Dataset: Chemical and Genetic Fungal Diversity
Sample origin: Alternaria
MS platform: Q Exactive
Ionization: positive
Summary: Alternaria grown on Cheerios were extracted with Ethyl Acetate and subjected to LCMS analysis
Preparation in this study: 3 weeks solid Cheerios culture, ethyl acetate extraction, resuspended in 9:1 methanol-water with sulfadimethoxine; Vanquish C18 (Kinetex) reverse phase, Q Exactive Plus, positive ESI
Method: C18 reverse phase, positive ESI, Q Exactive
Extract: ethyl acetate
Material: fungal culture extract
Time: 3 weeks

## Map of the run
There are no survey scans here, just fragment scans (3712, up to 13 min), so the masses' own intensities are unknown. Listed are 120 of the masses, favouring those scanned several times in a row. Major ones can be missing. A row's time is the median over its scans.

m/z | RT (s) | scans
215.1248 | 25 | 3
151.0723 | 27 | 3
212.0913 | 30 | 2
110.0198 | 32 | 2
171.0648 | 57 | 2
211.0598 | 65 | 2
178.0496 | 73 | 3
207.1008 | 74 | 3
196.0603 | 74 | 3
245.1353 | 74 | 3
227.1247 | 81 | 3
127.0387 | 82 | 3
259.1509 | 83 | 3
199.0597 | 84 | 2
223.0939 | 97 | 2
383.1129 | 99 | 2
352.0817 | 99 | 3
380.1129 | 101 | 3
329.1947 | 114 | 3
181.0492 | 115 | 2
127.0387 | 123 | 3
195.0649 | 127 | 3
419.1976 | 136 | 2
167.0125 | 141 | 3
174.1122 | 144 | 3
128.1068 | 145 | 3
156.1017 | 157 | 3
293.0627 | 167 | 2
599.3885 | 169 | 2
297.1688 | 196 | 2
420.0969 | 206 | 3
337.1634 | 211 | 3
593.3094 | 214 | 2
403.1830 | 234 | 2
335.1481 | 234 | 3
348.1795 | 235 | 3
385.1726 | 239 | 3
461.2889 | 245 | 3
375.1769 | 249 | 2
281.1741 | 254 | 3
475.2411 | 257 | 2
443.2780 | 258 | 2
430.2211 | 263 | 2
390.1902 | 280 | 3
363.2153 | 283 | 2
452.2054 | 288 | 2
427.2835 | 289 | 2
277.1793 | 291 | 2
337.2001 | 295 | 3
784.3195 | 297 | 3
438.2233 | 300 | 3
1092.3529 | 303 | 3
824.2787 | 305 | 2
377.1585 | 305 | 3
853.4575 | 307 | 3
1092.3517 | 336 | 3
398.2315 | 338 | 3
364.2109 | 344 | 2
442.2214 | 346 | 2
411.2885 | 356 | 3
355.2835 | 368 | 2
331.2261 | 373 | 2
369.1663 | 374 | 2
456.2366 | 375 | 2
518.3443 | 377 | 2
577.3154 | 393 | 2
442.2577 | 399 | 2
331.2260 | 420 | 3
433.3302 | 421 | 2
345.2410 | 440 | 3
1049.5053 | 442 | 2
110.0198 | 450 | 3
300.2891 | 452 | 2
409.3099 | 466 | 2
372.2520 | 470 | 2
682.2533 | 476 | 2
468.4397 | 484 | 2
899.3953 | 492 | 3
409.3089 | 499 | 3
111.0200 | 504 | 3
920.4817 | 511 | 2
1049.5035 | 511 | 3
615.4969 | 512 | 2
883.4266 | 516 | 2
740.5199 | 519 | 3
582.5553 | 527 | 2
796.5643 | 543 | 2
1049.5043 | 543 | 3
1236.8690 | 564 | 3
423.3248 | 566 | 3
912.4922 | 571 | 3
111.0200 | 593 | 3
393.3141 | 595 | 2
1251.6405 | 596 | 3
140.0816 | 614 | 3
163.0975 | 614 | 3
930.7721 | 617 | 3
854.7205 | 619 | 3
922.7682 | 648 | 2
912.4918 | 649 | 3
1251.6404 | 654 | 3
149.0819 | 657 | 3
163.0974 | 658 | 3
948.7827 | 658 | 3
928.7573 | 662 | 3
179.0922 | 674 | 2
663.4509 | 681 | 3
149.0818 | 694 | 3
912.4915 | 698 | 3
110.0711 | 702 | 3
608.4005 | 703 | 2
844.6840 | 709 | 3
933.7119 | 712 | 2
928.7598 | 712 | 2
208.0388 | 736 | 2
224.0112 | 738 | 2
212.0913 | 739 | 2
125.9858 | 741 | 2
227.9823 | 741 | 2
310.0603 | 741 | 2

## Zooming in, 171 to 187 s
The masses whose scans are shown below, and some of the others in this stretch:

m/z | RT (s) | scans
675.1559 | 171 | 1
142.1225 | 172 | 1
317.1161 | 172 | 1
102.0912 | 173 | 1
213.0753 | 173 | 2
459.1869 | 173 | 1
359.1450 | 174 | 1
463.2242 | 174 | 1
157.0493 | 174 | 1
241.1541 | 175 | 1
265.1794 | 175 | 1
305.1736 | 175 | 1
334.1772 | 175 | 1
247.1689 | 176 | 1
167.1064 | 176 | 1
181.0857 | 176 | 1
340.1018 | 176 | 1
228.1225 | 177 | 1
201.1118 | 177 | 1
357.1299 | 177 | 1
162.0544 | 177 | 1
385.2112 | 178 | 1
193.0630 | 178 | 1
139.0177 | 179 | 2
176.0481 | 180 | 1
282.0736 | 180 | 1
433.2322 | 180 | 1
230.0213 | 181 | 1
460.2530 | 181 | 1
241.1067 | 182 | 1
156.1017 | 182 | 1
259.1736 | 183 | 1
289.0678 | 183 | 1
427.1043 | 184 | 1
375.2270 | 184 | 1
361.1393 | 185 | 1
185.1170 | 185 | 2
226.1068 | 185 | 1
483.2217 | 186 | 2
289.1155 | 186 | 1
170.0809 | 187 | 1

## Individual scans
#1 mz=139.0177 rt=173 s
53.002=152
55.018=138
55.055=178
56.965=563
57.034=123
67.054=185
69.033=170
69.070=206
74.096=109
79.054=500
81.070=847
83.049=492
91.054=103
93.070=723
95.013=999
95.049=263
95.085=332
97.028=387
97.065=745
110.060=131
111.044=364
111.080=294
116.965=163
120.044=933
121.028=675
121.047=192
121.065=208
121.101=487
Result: Low-mass fragments fit 57.034 C3H5O+, 55.055 C4H7+.

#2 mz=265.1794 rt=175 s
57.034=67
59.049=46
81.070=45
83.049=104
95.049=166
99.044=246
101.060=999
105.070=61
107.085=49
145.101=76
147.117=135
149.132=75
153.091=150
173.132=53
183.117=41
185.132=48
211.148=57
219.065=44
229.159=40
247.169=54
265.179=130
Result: The ion is C16H25O3+.
Fragment ions: 57.034 C3H5O+ | 59.049 C3H7O+ | 81.070 C6H9+ loss of C10H16O3 | 83.049 C5H7O+ loss of C11H18O2 | 95.049 C6H7O+ loss of C10H18O2 | 99.044 C5H7O2+ loss of C11H18O | 101.060 C5H9O2+ loss of C11H16O | 105.070 C8H9+ loss of C8H16O3 | 107.085 C8H11+ loss of C8H14O3 | 145.101 C11H13+ loss of C5H12O3 | 147.117 C11H15+ loss of C5H10O3 | 149.132 C11H17+ loss of C5H8O3 | 153.091 C9H13O2+ loss of C7H12O | 173.132 C13H17+ loss of C3H8O3 | 183.117 C14H15+ | 185.132 C14H17+ | 211.148 C16H19+ loss of 3 H2O | 229.159 C16H21O+ loss of 2 H2O | 247.169 C16H23O2+ loss of H2O | 265.179 C16H25O3+ precursor

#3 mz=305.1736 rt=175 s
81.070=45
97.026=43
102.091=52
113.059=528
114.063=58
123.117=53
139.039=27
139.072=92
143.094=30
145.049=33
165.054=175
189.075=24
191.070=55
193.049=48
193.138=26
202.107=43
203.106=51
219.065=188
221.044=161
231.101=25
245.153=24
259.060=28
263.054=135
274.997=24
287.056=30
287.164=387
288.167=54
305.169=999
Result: Formula candidates: C18H25O4+ 0.90. Under C18H25O4+: peaks explained: 287.164 C18H23O3+, 245.153 C16H21O2+, 231.101 C14H15O3+, 219.065 C12H11O4+, 203.106 C13H15O2+, 193.049 C10H9O4+, 191.070 C11H11O3+, 165.054 C9H9O3+, 145.049 C6H9O4+, 139.039 C7H7O3+, 123.117 C9H15+, 113.059 C6H9O2+, 81.070 C6H9+. Neutral losses: H2O to 287.164.

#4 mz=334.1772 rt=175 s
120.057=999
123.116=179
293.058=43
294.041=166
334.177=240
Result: Likely formula C16H28ClNO4 ([M+H]+, ion C16H29ClNO4+).
Chance of each structure for C16H28ClNO4 [M+H]+: CC1(C)CC(OC(=O)CCCC(=O)O)CC(C)(C)N1CCCl (in silico) (14%) | something else (86%)
Fragment ions: 120.057 C5H11ClN+ | 123.116 C9H15+ | 334.177 C16H29ClNO4+ precursor

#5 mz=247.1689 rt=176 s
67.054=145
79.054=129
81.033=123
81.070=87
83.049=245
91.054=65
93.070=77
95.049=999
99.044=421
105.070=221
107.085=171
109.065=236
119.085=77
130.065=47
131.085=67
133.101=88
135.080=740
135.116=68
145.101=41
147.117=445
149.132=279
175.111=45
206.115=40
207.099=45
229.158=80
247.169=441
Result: The ion is C16H23O2+.
Fragment ions: 67.054 C5H7+ loss of C11H16O2 | 79.054 C6H7+ loss of C10H16O2 | 81.033 C5H5O+ loss of C11H18O | 81.070 C6H9+ loss of C10H14O2 | 83.049 C5H7O+ loss of C11H16O | 91.054 C7H7+ loss of C9H16O2 | 93.070 C7H9+ loss of C9H14O2 | 95.049 C6H7O+ loss of C10H16O | 99.044 C5H7O2+ loss of C11H16 | 105.070 C8H9+ loss of C8H14O2 | 107.085 C8H11+ loss of C8H12O2 | 109.065 C7H9O+ loss of C9H14O | 119.085 C9H11+ loss of C7H12O2 | 131.085 C10H11+ loss of C6H12O2 | 133.101 C10H13+ loss of C6H10O2 | 135.080 C9H11O+ loss of C7H12O | 135.116 C10H15+ loss of C6H8O2 | 145.101 C11H13+ loss of C5H10O2 | 147.117 C11H15+ loss of C5H8O2 | 149.132 C11H17+ loss of C5H6O2 | 175.111 C12H15O+ loss of C4H8O | 229.158 C16H21O+ loss of H2O | 247.169 C16H23O2+ precursor

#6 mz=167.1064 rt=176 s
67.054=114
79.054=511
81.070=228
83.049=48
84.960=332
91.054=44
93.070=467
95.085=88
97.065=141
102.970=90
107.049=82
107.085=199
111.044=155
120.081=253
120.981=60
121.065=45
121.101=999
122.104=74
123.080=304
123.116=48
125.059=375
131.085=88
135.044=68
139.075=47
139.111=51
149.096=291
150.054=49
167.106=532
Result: Level 4: C10H15O2+.
Fragment ions: 67.054 C5H7+ loss of C5H8O2 | 79.054 C6H7+ loss of C4H8O2 | 81.070 C6H9+ loss of C4H6O2 | 83.049 C5H7O+ loss of C5H8O | 91.054 C7H7+ loss of C3H8O2 | 93.070 C7H9+ loss of C3H6O2 | 95.085 C7H11+ loss of C3H4O2 | 97.065 C6H9O+ loss of C4H6O | 107.049 C7H7O+ loss of C3H8O | 107.085 C8H11+ loss of C2H4O2 | 111.044 C6H7O2+ loss of C4H8 | 121.065 C8H9O+ loss of C2H6O | 121.101 C9H13+ loss of CH2O2 | 123.080 C8H11O+ loss of C2H4O | 123.116 C9H15+ loss of CO2 | 125.059 C7H9O2+ loss of C3H6 | 131.085 C10H11+ loss of 2 H2O | 139.075 C8H11O2+ loss of C2H4 | 139.111 C9H15O+ loss of CO | 149.096 C10H13O+ loss of H2O | 167.106 C10H15O2+ precursor

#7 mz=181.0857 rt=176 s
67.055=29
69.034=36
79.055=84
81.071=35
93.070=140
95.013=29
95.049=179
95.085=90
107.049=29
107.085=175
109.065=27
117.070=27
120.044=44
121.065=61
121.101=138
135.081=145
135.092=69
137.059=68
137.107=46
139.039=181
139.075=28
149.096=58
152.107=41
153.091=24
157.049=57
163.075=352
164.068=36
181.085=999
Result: The ion is C10H13O3+.
Fragment ions: 69.034 C4H5O+ loss of C6H8O2 | 79.055 C6H7+ loss of C4H6O3 | 81.071 C6H9+ loss of C4H4O3 | 93.070 C7H9+ loss of C3H4O3 | 95.013 C5H3O2+ loss of C5H10O | 95.049 C6H7O+ loss of C4H6O2 | 95.085 C7H11+ loss of C3H2O3 | 107.049 C7H7O+ loss of C3H6O2 | 107.085 C8H11+ loss of C2H2O3 | 109.065 C7H9O+ loss of C3H4O2 | 117.070 C9H9+ loss of CH2O2 + H2O | 121.065 C8H9O+ loss of C2H4O2 | 135.081 C9H11O+ loss of CH2O2 | 137.059 C8H9O2+ loss of C2H4O | 139.039 C7H7O3+ loss of C3H6 | 139.075 C8H11O2+ loss of C2H2O | 153.091 C9H13O2+ loss of CO | 163.075 C10H11O2+ loss of H2O | 181.085 C10H13O3+ precursor

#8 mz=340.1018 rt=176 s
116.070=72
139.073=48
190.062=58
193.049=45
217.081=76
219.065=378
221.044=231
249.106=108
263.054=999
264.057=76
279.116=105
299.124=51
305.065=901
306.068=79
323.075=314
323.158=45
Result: The ion is C15H18NO8+.
Fragment ions: 193.049 C10H9O4+ loss of C5H9NO4 | 219.065 C12H11O4+ loss of C3H7NO4 | 221.044 C11H9O5+ loss of C4H9NO3 | 263.054 C13H11O6+ loss of C2H7NO2 | 305.065 C15H13O7+ loss of H2O + NH3 | 323.075 C15H15O8+ loss of NH3

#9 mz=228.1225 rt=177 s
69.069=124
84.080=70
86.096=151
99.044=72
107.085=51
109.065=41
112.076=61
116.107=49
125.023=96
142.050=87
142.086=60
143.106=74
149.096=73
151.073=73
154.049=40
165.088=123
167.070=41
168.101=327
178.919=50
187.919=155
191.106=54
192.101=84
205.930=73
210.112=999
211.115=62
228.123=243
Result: Likely formula C11H17NO4 ([M+H]+, ion C11H18NO4+).
Fragment ions: 69.069 C5H9+ loss of C6H9NO4 | 84.080 C5H10N+ loss of C6H8O4 | 86.096 C5H12N+ loss of C6H6O4 | 99.044 C5H7O2+ loss of C6H11NO2 | 107.085 C8H11+ loss of C3H7NO4 | 109.065 C7H9O+ loss of C4H9NO3 | 112.076 C6H10NO+ loss of C5H8O3 | 116.107 C6H14NO+ loss of C5H4O3 | 125.023 C6H5O3+ loss of C5H13NO | 142.050 C6H8NO3+ loss of C5H10O | 142.086 C7H12NO2+ loss of C4H6O2 | 143.106 C8H15O2+ loss of C3H3NO2 | 149.096 C10H13O+ loss of CH5NO3 | 154.049 C7H8NO3+ loss of C4H10O | 167.070 C9H11O3+ loss of C2H7NO | 168.101 C9H14NO2+ loss of C2H4O2 | 192.101 C11H14NO2+ loss of 2 H2O | 210.112 C11H16NO3+ loss of H2O | 228.123 C11H18NO4+ precursor

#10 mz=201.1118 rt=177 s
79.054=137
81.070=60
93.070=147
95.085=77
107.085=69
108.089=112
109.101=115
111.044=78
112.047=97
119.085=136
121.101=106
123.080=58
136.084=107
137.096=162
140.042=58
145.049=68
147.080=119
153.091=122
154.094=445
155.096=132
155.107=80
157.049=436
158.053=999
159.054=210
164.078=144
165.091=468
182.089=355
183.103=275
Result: The ion is C10H17O4+. This scan alone may not settle the call.

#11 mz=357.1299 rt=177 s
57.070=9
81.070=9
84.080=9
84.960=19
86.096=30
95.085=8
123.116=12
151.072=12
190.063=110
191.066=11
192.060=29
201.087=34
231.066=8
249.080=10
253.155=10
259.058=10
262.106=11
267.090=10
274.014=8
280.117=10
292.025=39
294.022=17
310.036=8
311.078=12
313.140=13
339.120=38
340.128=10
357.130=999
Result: Neutral losses: H2O to 339.120, CO2 to 313.140. Low-mass fragments fit 123.116 C9H15+, 95.085 C7H11+, 86.096 C5H12N+, 84.080 C5H10N+, 81.070 C6H9+, 57.070 C4H9+. Often a marker: 86.096 (leucine or isoleucine immonium); isomers are possible.

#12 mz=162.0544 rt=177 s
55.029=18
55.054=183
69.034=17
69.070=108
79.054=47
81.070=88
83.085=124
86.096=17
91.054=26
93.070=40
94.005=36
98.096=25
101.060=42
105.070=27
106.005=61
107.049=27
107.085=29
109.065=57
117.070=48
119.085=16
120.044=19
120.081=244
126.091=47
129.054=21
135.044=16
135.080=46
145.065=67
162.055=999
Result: Tentative composition C9H8NO2+.

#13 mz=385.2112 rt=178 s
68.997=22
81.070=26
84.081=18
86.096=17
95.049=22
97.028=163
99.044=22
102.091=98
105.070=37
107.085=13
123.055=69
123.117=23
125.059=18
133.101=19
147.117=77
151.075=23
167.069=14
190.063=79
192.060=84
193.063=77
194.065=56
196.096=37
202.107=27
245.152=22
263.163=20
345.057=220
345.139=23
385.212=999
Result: Tentative composition C22H29N2O4+. This scan alone may not settle the call.
Fragment ions: 68.997 C3HO2+ | 81.070 C6H9+ | 84.081 C5H10N+ | 86.096 C5H12N+ | 95.049 C6H7O+ | 97.028 C5H5O2+ | 99.044 C5H7O2+ | 102.091 C5H12NO+ | 105.070 C8H9+ | 107.085 C8H11+ | 123.055 C6H7N2O+ | 123.117 C9H15+ | 133.101 C10H13+ | 147.117 C11H15+ | 151.075 C9H11O2+ | 167.069 C9H11O3+ | 190.063 C11H10O3+• | 196.096 C10H14NO3+ loss of C12H15NO | 202.107 C9H16NO4+ loss of C13H13N | 263.163 C16H23O3+ loss of C6H6N2O | 385.212 C22H29N2O4+ precursor

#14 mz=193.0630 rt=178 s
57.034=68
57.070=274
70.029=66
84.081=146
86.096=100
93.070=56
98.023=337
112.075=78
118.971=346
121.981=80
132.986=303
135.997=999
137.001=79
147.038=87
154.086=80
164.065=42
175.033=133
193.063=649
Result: Low-mass fragments fit 112.075 C6H10NO+, 86.096 C5H12N+, 84.081 C5H10N+, 70.029 C3H4NO+, 57.070 C4H9+, 57.034 C3H5O+.

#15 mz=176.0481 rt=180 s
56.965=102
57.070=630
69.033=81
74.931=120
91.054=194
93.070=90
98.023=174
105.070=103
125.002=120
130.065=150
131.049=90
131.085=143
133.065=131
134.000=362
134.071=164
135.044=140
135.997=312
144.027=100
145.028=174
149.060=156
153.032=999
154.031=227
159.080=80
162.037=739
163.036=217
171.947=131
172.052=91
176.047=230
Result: Low-mass fragments fit 98.023 C4H4NO2+, 93.070 C7H9+, 69.033 C4H5O+, 57.070 C4H9+.

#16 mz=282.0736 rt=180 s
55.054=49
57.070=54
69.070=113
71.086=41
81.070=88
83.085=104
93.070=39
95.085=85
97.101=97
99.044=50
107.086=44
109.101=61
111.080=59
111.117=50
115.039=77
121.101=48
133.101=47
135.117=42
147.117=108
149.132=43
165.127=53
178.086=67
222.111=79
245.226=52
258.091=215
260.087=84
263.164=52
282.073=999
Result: Tentative composition C14H13NNaO4+. This ion alone may not settle the call.

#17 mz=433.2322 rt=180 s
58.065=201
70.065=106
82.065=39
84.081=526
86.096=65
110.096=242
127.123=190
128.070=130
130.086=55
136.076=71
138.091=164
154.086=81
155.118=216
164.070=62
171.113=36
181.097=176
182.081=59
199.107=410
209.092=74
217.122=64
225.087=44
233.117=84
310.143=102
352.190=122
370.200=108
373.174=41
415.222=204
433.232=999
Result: Formula candidates: C23H33N2O6+ 0.94. Top candidate: [M+H]+ of C23H32N2O6. Under C23H33N2O6+: assigned ions: 415.222 C23H31N2O5+, 373.174 C20H25N2O5+, 370.200 C22H28NO4+, 352.190 C22H26NO3+, 233.117 C14H17O3+, 225.087 C10H13N2O4+, 217.122 C14H17O2+, 209.092 C10H13N2O3+, 199.107 C9H15N2O3+, 182.081 C9H12NO3+, 181.097 C9H13N2O2+, 171.113 C8H15N2O2+, 164.070 C9H10NO2+, 155.118 C8H15N2O+, 154.086 C8H12NO2+, 138.091 C8H12NO+, 136.076 C8H10NO+, 130.086 C6H12NO2+, 128.070 C6H10NO2+, 127.123 C7H15N2+, 110.096 C7H12N+, 86.096 C5H12N+, 84.081 C5H10N+, 82.065 C5H8N+, 70.065 C4H8N+, 58.065 C3H8N+. Neutral losses: H2O to 415.222.

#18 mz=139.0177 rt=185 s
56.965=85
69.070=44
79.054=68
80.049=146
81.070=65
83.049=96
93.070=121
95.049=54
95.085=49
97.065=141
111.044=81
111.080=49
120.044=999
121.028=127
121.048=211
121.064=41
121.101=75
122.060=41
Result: No annotation.

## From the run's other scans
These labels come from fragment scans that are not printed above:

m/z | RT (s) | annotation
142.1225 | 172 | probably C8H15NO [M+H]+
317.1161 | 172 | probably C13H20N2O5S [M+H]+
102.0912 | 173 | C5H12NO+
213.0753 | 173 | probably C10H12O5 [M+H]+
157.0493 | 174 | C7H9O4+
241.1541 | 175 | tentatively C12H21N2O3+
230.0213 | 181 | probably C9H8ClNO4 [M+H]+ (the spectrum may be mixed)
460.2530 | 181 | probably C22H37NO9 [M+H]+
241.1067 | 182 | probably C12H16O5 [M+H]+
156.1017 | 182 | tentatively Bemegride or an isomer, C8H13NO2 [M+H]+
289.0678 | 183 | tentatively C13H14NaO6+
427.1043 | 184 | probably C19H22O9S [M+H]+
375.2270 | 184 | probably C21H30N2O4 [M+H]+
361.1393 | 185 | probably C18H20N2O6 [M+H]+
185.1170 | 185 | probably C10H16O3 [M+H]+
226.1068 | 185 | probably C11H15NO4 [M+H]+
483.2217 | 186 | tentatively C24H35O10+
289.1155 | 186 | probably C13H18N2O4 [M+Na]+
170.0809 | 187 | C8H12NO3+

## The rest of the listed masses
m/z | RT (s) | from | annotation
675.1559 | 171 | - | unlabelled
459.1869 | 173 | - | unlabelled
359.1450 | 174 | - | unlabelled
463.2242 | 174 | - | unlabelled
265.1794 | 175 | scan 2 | C16H25O3+
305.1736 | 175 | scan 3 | unlabelled
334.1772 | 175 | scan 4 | probably C16H28ClNO4 [M+H]+
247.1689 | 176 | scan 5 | C16H23O2+
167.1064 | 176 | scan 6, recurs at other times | C10H15O2+ (perhaps background, or a peak's tail)
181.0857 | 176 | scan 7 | C10H13O3+
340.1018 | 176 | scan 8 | C15H18NO8+
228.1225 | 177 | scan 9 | probably C11H17NO4 [M+H]+
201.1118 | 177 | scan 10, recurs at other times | probably C10H17O4+ (perhaps background, or a peak's tail)
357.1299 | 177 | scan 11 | unlabelled
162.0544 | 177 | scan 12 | tentatively C9H8NO2+
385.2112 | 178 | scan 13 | tentatively C22H29N2O4+
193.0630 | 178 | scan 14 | unlabelled
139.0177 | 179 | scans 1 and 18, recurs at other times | unlabelled (perhaps background, or a peak's tail)
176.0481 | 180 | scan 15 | unlabelled
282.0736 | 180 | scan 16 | tentatively C14H13NNaO4+
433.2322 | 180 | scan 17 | unlabelled
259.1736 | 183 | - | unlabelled